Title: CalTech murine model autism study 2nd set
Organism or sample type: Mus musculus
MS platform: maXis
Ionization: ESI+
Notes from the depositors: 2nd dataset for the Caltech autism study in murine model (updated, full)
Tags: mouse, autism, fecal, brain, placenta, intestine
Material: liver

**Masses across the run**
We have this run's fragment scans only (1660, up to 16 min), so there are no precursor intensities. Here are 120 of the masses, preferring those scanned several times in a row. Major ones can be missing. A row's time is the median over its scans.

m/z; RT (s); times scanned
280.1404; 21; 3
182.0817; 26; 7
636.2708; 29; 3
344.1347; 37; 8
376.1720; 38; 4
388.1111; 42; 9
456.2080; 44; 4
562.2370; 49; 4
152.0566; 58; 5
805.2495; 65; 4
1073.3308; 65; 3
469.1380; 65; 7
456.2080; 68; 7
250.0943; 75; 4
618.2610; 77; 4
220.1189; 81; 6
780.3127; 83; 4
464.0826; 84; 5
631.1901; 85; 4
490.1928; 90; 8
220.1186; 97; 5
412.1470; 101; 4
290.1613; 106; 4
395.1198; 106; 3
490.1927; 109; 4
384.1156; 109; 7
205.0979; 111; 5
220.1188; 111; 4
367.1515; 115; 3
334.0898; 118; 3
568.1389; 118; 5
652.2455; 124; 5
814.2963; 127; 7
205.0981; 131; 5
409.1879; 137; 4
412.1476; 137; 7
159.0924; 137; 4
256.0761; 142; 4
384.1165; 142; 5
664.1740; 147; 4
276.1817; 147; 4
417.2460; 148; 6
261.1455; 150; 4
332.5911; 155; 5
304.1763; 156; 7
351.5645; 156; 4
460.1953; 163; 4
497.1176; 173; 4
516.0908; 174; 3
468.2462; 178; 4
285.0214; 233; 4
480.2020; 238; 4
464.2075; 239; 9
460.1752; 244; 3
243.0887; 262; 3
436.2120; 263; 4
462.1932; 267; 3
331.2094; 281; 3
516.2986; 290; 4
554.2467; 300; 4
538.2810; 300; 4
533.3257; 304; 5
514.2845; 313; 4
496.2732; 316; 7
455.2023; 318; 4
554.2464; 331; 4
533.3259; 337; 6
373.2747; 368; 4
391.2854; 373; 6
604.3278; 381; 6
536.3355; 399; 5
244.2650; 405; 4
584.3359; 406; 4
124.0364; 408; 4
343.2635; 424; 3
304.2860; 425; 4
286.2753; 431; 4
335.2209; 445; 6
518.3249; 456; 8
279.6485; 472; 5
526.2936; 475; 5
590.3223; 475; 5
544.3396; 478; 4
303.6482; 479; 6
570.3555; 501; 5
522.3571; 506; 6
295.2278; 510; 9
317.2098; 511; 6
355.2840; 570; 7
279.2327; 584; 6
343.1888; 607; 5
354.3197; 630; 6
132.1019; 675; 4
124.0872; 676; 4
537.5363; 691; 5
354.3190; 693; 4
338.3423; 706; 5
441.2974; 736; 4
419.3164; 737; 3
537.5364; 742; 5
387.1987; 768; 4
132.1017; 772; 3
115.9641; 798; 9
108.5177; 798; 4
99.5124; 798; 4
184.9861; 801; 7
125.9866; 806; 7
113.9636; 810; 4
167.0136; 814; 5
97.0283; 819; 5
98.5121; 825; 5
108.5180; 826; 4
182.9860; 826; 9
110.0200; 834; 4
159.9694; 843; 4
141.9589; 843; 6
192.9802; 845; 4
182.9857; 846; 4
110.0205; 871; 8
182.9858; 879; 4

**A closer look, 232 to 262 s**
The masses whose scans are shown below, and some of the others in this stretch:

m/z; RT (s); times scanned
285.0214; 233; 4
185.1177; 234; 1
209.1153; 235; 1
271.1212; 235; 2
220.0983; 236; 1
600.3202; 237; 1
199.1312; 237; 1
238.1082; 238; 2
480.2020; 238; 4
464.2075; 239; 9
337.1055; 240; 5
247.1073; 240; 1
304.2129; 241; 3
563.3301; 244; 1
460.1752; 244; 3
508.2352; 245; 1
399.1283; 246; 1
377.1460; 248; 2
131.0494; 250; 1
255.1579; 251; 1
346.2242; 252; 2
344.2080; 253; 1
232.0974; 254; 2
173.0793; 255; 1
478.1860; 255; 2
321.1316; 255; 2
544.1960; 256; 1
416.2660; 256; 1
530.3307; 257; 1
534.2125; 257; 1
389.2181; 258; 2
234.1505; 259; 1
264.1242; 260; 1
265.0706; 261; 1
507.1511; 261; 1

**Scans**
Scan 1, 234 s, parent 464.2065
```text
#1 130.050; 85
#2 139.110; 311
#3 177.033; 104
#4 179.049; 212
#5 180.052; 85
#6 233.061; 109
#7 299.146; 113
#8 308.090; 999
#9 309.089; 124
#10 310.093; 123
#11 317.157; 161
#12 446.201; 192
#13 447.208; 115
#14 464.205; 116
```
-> [M+H]+ of C19H33N3O8S; probably 4-hydroxynonenal glutathione, CCCCCC(O)C(CC=O)SCC(NC(=O)CCC(N)C(=O)O)C(=O)NCC(=O)O or a near isomer. Estimated probability 0.79. Likely class: Carboxylic acids and derivatives.
Assigned peaks: m/z 130.050 C5H8NO3+; m/z 308.090 C10H18N3O6S+; m/z 447.208 C19H33N3O7S+•; m/z 464.205 C19H34N3O8S+ (precursor)

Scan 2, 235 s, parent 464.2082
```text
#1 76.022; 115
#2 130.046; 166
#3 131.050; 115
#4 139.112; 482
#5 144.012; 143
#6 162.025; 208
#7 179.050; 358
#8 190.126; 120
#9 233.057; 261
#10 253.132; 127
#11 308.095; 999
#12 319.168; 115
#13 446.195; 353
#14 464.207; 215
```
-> [M+H]+ of C19H33N3O8S; a weak lead is 4-hydroxynonenal glutathione, CCCCCC(O)C(CC=O)SCC(NC(=O)CCC(N)C(=O)O)C(=O)NCC(=O)O or something close to it. This scan alone may not settle the call. Estimated probability 0.67.
Structure candidates for C19H33N3O8S [M+H]+, most likely first: 4-hydroxynonenal glutathione, CCCCCC(O)C(CC=O)SCC(NC(=O)CCC(N)C(=O)O)C(=O)NCC(=O)O, p=0.28; GSHNA, CCCCCC1OC(O)CC1SCC(NC(=O)CCC(N)C(=O)O)C(=O)NCC(=O)O, p=0.24; CCCCCC(O)CC=C(O)NC(CCC(=O)NC(CS)C(=O)NCC(=O)O)C(=O)O, p=0.03; none of these, p=0.45
Assigned peaks: m/z 76.022 C2H6NS+; m/z 131.050 C9H7O+; m/z 139.112 C9H15O+; m/z 144.012 C5H6NO2S+; m/z 162.025 C8H6N2S+•; m/z 190.126 C9H20NOS+; m/z 233.057 C11H9N2O4+; m/z 253.132 C13H19NO4+•; m/z 446.195 C19H32N3O7S+ (loss of H2O); m/z 464.207 C19H34N3O8S+ (precursor)

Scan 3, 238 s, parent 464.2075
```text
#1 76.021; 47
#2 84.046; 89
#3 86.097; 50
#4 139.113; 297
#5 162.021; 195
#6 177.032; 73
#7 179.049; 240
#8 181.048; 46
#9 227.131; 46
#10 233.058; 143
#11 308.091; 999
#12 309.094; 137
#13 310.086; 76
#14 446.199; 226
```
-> [M+H]+ of C19H33N3O8S; probably 4-hydroxynonenal glutathione, CCCCCC(O)C(CC=O)SCC(NC(=O)CCC(N)C(=O)O)C(=O)NCC(=O)O or a near isomer. Estimated probability 0.80. Likely class: Carboxylic acids and derivatives.
Assigned peaks: m/z 76.021 C2H6NS+; m/z 84.046 C4H6NO+; m/z 86.097 C5H12N+; m/z 139.113 C9H15O+; m/z 233.058 C8H13N2O4S+; m/z 308.091 C10H18N3O6S+; m/z 446.199 C19H32N3O7S+ (loss of H2O)

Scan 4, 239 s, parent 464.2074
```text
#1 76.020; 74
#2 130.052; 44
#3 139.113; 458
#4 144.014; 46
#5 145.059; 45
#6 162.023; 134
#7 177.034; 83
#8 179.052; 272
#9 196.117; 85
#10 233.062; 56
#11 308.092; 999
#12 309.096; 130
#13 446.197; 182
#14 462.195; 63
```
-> [M+H]+ of C19H33N3O8S; probably 4-hydroxynonenal glutathione, CCCCCC(O)C(CC=O)SCC(NC(=O)CCC(N)C(=O)O)C(=O)NCC(=O)O or a near isomer. Estimated probability 0.81. Likely class: Carboxylic acids and derivatives.
Assigned peaks: m/z 139.113 C9H15O+; m/z 162.023 C5H8NO3S+; m/z 308.092 C10H18N3O6S+; m/z 446.197 C19H32N3O7S+ (loss of H2O)

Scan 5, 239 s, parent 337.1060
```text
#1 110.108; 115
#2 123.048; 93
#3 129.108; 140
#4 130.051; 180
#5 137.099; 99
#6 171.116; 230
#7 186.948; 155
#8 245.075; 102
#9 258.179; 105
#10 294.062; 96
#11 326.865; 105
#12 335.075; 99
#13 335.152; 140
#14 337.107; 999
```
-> Best ion formula, uncertain: C20H17O5+. This scan alone may not settle the call.

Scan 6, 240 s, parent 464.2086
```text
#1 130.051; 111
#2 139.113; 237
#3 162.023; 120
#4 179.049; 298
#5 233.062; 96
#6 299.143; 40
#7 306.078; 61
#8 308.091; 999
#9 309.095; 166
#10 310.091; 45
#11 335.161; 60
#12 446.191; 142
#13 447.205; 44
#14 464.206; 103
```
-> [M+H]+ of C19H33N3O8S; probably 4-hydroxynonenal glutathione, CCCCCC(O)C(CC=O)SCC(NC(=O)CCC(N)C(=O)O)C(=O)NCC(=O)O or a near isomer. Estimated probability 0.81. Likely class: Carboxylic acids and derivatives.
Assigned peaks: m/z 130.051 C5H8NO3+; m/z 139.113 C9H15O+; m/z 162.023 C5H8NO3S+; m/z 233.062 C16H9O2+; m/z 308.091 C10H18N3O6S+; m/z 335.161 C17H23N2O5+; m/z 464.206 C19H34N3O8S+ (precursor)

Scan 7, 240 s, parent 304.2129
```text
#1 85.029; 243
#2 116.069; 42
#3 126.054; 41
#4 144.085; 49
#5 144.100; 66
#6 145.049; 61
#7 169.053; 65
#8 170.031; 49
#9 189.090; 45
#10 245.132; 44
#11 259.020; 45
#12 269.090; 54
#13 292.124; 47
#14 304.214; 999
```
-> Best ion formula, uncertain: C15H30NO5+. This scan alone may not settle the call.

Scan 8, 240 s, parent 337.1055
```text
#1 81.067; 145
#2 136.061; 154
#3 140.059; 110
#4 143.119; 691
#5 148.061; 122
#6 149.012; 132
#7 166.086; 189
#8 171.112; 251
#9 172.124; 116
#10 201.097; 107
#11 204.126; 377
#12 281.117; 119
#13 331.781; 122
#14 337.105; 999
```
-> By mass alone: 143.119 C7H15N2O+.

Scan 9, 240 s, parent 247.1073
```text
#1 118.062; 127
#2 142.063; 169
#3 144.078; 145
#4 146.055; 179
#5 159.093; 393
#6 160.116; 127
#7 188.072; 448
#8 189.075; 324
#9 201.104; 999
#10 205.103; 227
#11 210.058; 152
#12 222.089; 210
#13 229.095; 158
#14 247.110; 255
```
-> [M+H]+ of C13H14N2O3; probably N-Acetyltryptophan, CC(=O)NC(Cc1c[nH]c2ccccc12)C(=O)O or a near isomer. Estimated probability 0.87. Likely class: Carboxylic acids and derivatives.
Structure candidates for C13H14N2O3 [M+H]+, most likely first: N-Acetyltryptophan, CC(=O)NC(Cc1c[nH]c2ccccc12)C(=O)O, p=0.35; none of these, p=0.65
Assigned peaks: m/z 159.093 C10H11N2+ (loss of C3H4O3); m/z 188.072 C11H10NO2+ (loss of C2H5NO); m/z 201.104 C12H13N2O+ (loss of CH2O2); m/z 247.110 C13H15N2O3+ (precursor)

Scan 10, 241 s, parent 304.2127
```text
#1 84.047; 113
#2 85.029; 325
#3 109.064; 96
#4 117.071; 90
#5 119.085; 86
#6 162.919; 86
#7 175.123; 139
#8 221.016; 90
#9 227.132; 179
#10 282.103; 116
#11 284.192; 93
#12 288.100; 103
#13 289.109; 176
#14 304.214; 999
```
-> The ion is C15H30NO5+. This scan alone may not settle the call.

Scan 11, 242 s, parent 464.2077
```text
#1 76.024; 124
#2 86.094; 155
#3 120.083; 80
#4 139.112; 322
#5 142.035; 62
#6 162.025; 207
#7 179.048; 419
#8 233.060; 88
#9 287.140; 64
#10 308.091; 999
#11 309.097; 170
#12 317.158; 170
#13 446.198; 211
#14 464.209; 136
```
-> [M+H]+ of C19H33N3O8S; probably 4-hydroxynonenal glutathione, CCCCCC(O)C(CC=O)SCC(NC(=O)CCC(N)C(=O)O)C(=O)NCC(=O)O or a near isomer. Estimated probability 0.78. Likely class: Carboxylic acids and derivatives.
Assigned peaks: m/z 139.112 C9H15O+; m/z 142.035 C2H8NO6+; m/z 162.025 C8H6N2S+•; m/z 179.048 C5H11N2O3S+; m/z 287.140 C16H19N2O3+; m/z 308.091 C10H18N3O6S+; m/z 446.198 C19H32N3O7S+ (loss of H2O); m/z 464.209 C19H34N3O8S+ (precursor)

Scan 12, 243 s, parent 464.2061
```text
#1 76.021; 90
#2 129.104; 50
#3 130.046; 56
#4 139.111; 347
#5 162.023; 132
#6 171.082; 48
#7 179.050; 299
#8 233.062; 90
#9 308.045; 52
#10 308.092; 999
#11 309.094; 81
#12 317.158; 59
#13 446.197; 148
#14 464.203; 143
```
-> [M+H]+ of C19H33N3O8S; probably 4-hydroxynonenal glutathione, CCCCCC(O)C(CC=O)SCC(NC(=O)CCC(N)C(=O)O)C(=O)NCC(=O)O or a near isomer. Estimated probability 0.80.
Assigned peaks: m/z 76.021 C2H6NS+; m/z 139.111 C9H15O+; m/z 162.023 C5H8NO3S+; m/z 171.082 C12H11O+; m/z 308.045 C10H14NO8S+; m/z 308.092 C10H18N3O6S+; m/z 446.197 C19H32N3O7S+ (loss of H2O); m/z 464.203 C19H34N3O8S+ (precursor)

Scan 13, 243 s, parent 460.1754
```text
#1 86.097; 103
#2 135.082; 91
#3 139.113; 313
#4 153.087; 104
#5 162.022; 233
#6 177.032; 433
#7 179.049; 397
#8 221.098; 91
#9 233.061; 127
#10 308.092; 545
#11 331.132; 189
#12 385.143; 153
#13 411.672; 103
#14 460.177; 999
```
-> Ranked ion formulas (unconfirmed): C19H30N3O8S+, score 0.13. Neutral losses: C2H5NO2 to 385.143, C5H7NO3 to 331.132. By mass alone: 139.113 C9H15O+, 86.097 C5H12N+.

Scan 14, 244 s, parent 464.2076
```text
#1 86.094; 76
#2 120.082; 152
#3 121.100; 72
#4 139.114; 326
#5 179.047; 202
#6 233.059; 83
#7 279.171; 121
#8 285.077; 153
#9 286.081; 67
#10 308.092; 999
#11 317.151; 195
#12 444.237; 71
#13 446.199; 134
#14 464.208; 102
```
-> [M+H]+ of C19H33N3O8S; a weak lead is 4-hydroxynonenal glutathione, CCCCCC(O)C(CC=O)SCC(NC(=O)CCC(N)C(=O)O)C(=O)NCC(=O)O or something close to it. Estimated probability 0.58. Likely class: Carboxylic acids and derivatives.
Assigned peaks: m/z 120.082 C8H10N+; m/z 121.100 C9H13+; m/z 279.171 C15H23N2O3+; m/z 285.077 C8H17N2O7S+; m/z 308.092 C10H18N3O6S+; m/z 317.151 C17H21N2O4+; m/z 446.199 C19H32N3O7S+ (loss of H2O); m/z 464.208 C19H34N3O8S+ (precursor)

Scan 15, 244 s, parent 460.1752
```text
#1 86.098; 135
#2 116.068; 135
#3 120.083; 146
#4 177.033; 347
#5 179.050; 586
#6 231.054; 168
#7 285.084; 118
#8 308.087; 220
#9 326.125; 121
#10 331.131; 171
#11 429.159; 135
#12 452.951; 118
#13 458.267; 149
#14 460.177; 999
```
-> Neutral losses: C5H7NO3 to 331.131. By mass alone: 86.098 C5H12N+.

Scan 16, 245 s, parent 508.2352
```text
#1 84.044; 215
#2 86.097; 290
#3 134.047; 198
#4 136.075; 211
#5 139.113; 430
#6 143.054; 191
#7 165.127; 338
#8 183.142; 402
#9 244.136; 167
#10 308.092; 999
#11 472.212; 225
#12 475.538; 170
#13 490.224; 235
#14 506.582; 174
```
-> Neutral losses: H2O to 490.224, 2 H2O to 472.212. By mass alone: 139.113 C9H15O+, 86.097 C5H12N+, 84.044 C4H6NO+.

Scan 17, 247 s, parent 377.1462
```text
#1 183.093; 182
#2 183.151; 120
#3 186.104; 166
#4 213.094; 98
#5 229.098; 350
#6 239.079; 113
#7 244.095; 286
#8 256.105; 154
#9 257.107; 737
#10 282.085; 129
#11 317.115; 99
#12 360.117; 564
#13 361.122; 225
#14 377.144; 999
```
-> Best ion formula, uncertain: C17H21N4O6+. This scan alone may not settle the call. Estimated probability 0.79.
Assigned peaks: m/z 183.093 C12H11N2+; m/z 186.104 C11H12N3+; m/z 229.098 C13H13N2O2+; m/z 239.079 C9H11N4O4+; m/z 256.105 C11H16N2O5+•; m/z 257.107 C15H15NO3+•; m/z 282.085 C12H14N2O6+•; m/z 317.115 C16H17N2O5+ (loss of CH4N2O); m/z 377.144 C17H21N4O6+ (precursor)

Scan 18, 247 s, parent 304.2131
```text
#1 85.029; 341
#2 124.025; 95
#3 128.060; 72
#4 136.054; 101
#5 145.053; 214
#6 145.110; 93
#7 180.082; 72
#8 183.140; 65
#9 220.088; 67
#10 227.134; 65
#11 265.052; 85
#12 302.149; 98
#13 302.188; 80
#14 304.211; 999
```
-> The ion is C15H30NO5+. This scan alone may not settle the call.

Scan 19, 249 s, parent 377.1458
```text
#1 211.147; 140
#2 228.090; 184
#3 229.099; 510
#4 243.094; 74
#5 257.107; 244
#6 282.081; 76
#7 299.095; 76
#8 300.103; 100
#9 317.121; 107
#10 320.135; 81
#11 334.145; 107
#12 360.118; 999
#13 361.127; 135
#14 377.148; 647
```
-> Best ion formula, uncertain: C17H21N4O6+. This scan alone may not settle the call. Estimated probability 0.80.
Assigned peaks: m/z 228.090 C13H12N2O2+•; m/z 229.099 C13H13N2O2+; m/z 257.107 C15H15NO3+•; m/z 360.118 C17H18N3O6+ (loss of NH3); m/z 361.127 C17H19N3O6+•; m/z 377.148 C17H21N4O6+ (precursor)

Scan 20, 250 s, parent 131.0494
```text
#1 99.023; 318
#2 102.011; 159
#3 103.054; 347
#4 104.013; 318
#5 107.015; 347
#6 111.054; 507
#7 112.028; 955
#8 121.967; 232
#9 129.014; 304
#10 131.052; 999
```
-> Best ion formula, uncertain: C9H7O+.

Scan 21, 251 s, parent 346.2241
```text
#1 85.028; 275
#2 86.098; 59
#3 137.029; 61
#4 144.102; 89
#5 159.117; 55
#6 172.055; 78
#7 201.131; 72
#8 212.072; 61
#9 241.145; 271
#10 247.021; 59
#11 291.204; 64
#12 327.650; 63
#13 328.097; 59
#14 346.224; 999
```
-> [M+H]+ of CAR 10:1;O2, C17H31NO6 (rule-based lipid annotation).
Assigned peaks: m/z 85.028 C4H5O2+; m/z 86.098 C5H12N+; m/z 144.102 C7H14NO2+; m/z 159.117 C12H15+; m/z 241.145 C13H21O4+; m/z 346.224 C17H32NO6+ (precursor)

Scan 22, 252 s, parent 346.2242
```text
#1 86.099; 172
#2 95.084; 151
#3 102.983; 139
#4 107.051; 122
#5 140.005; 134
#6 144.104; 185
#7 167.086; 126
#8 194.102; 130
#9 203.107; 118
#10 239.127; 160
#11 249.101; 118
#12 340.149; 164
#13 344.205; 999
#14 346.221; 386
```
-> By mass alone: 107.051 C7H7O+.

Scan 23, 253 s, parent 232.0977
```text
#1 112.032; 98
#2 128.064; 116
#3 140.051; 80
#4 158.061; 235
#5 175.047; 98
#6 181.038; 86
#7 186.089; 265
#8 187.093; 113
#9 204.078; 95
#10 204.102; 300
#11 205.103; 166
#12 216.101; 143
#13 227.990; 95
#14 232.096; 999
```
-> Ion C13H14NO3+, likely [M+H]+ of C13H13NO3; structure open.

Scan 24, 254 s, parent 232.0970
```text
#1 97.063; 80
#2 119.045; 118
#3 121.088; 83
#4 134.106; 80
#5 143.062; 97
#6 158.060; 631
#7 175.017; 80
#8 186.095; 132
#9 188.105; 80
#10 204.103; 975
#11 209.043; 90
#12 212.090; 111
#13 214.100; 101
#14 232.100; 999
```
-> Ranked ion formulas (unconfirmed): C13H14NO3+, score 0.75. Top candidate: [M+H]+ of C13H13NO3. Under C13H14NO3+: peaks explained: 204.103 C12H14NO2+, 158.060 C10H8NO+. Neutral losses: CO to 204.103.

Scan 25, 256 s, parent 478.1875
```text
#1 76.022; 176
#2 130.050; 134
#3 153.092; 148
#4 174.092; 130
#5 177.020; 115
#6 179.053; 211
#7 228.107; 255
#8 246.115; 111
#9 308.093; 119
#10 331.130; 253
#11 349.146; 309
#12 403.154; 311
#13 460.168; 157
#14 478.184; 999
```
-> Neutral losses: C2H5NO2 to 403.154, C5H7NO3 to 349.146. By mass alone: 130.050 C5H8NO3+.

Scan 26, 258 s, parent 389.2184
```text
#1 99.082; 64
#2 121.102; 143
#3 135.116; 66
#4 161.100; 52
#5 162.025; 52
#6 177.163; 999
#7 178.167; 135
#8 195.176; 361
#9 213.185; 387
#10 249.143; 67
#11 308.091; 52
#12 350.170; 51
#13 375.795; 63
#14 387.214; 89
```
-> The ion is C19H33O8+. This scan alone may not settle the call.

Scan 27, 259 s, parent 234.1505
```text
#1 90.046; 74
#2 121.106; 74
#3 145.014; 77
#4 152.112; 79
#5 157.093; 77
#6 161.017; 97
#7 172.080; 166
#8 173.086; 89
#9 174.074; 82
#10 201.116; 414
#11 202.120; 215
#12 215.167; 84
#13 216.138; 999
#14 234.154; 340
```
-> The ion is C14H20NO2+. Estimated probability 0.93.
Assigned peaks: m/z 201.116 C13H15NO+•; m/z 216.138 C14H18NO+ (loss of H2O)

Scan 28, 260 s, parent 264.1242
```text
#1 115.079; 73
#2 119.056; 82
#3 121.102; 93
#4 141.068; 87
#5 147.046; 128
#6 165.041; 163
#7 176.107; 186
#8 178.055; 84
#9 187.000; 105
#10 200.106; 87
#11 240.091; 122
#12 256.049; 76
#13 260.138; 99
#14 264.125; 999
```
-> Best ion formula, uncertain: C14H18NO4+.

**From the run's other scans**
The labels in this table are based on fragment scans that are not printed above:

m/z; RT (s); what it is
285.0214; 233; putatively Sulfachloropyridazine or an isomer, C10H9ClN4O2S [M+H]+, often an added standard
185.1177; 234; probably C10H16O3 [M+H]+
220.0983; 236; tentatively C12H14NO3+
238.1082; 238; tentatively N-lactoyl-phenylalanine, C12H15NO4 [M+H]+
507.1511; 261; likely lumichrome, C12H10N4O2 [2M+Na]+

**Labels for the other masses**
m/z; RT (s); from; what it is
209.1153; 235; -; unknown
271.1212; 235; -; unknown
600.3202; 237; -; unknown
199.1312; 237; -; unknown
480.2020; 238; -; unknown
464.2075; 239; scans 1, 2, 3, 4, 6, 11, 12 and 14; likely 4-hydroxynonenal glutathione or an isomer, C19H33N3O8S [M+H]+
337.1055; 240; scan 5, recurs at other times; tentatively C20H17O5+ (perhaps background, or a peak's tail)
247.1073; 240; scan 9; likely N-Acetyltryptophan or an isomer, C13H14N2O3 [M+H]+
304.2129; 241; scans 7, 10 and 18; tentatively C15H30NO5+
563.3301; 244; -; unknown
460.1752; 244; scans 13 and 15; unknown
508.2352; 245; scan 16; unknown
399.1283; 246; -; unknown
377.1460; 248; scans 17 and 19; tentatively C17H21N4O6+
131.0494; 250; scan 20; tentatively C9H7O+
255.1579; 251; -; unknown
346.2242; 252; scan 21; CAR 10:1;O2, C17H31NO6 [M+H]+
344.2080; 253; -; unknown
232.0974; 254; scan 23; probably C13H13NO3 [M+H]+
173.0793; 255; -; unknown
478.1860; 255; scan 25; unknown
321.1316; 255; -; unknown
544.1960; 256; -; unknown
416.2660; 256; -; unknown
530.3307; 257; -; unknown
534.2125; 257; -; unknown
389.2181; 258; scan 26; probably C19H33O8+
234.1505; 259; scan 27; C14H20NO2+
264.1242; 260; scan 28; tentatively C14H18NO4+
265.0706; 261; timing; probably [M+Na]+ of the molecule that gives 507.1511 (likely lumichrome)

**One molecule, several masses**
- At 261 s, 2 masses probably come from one molecule, likely lumichrome (C12H10N4O2): 507.1511 [2M+Na]+ and 265.0706 [M+Na]+.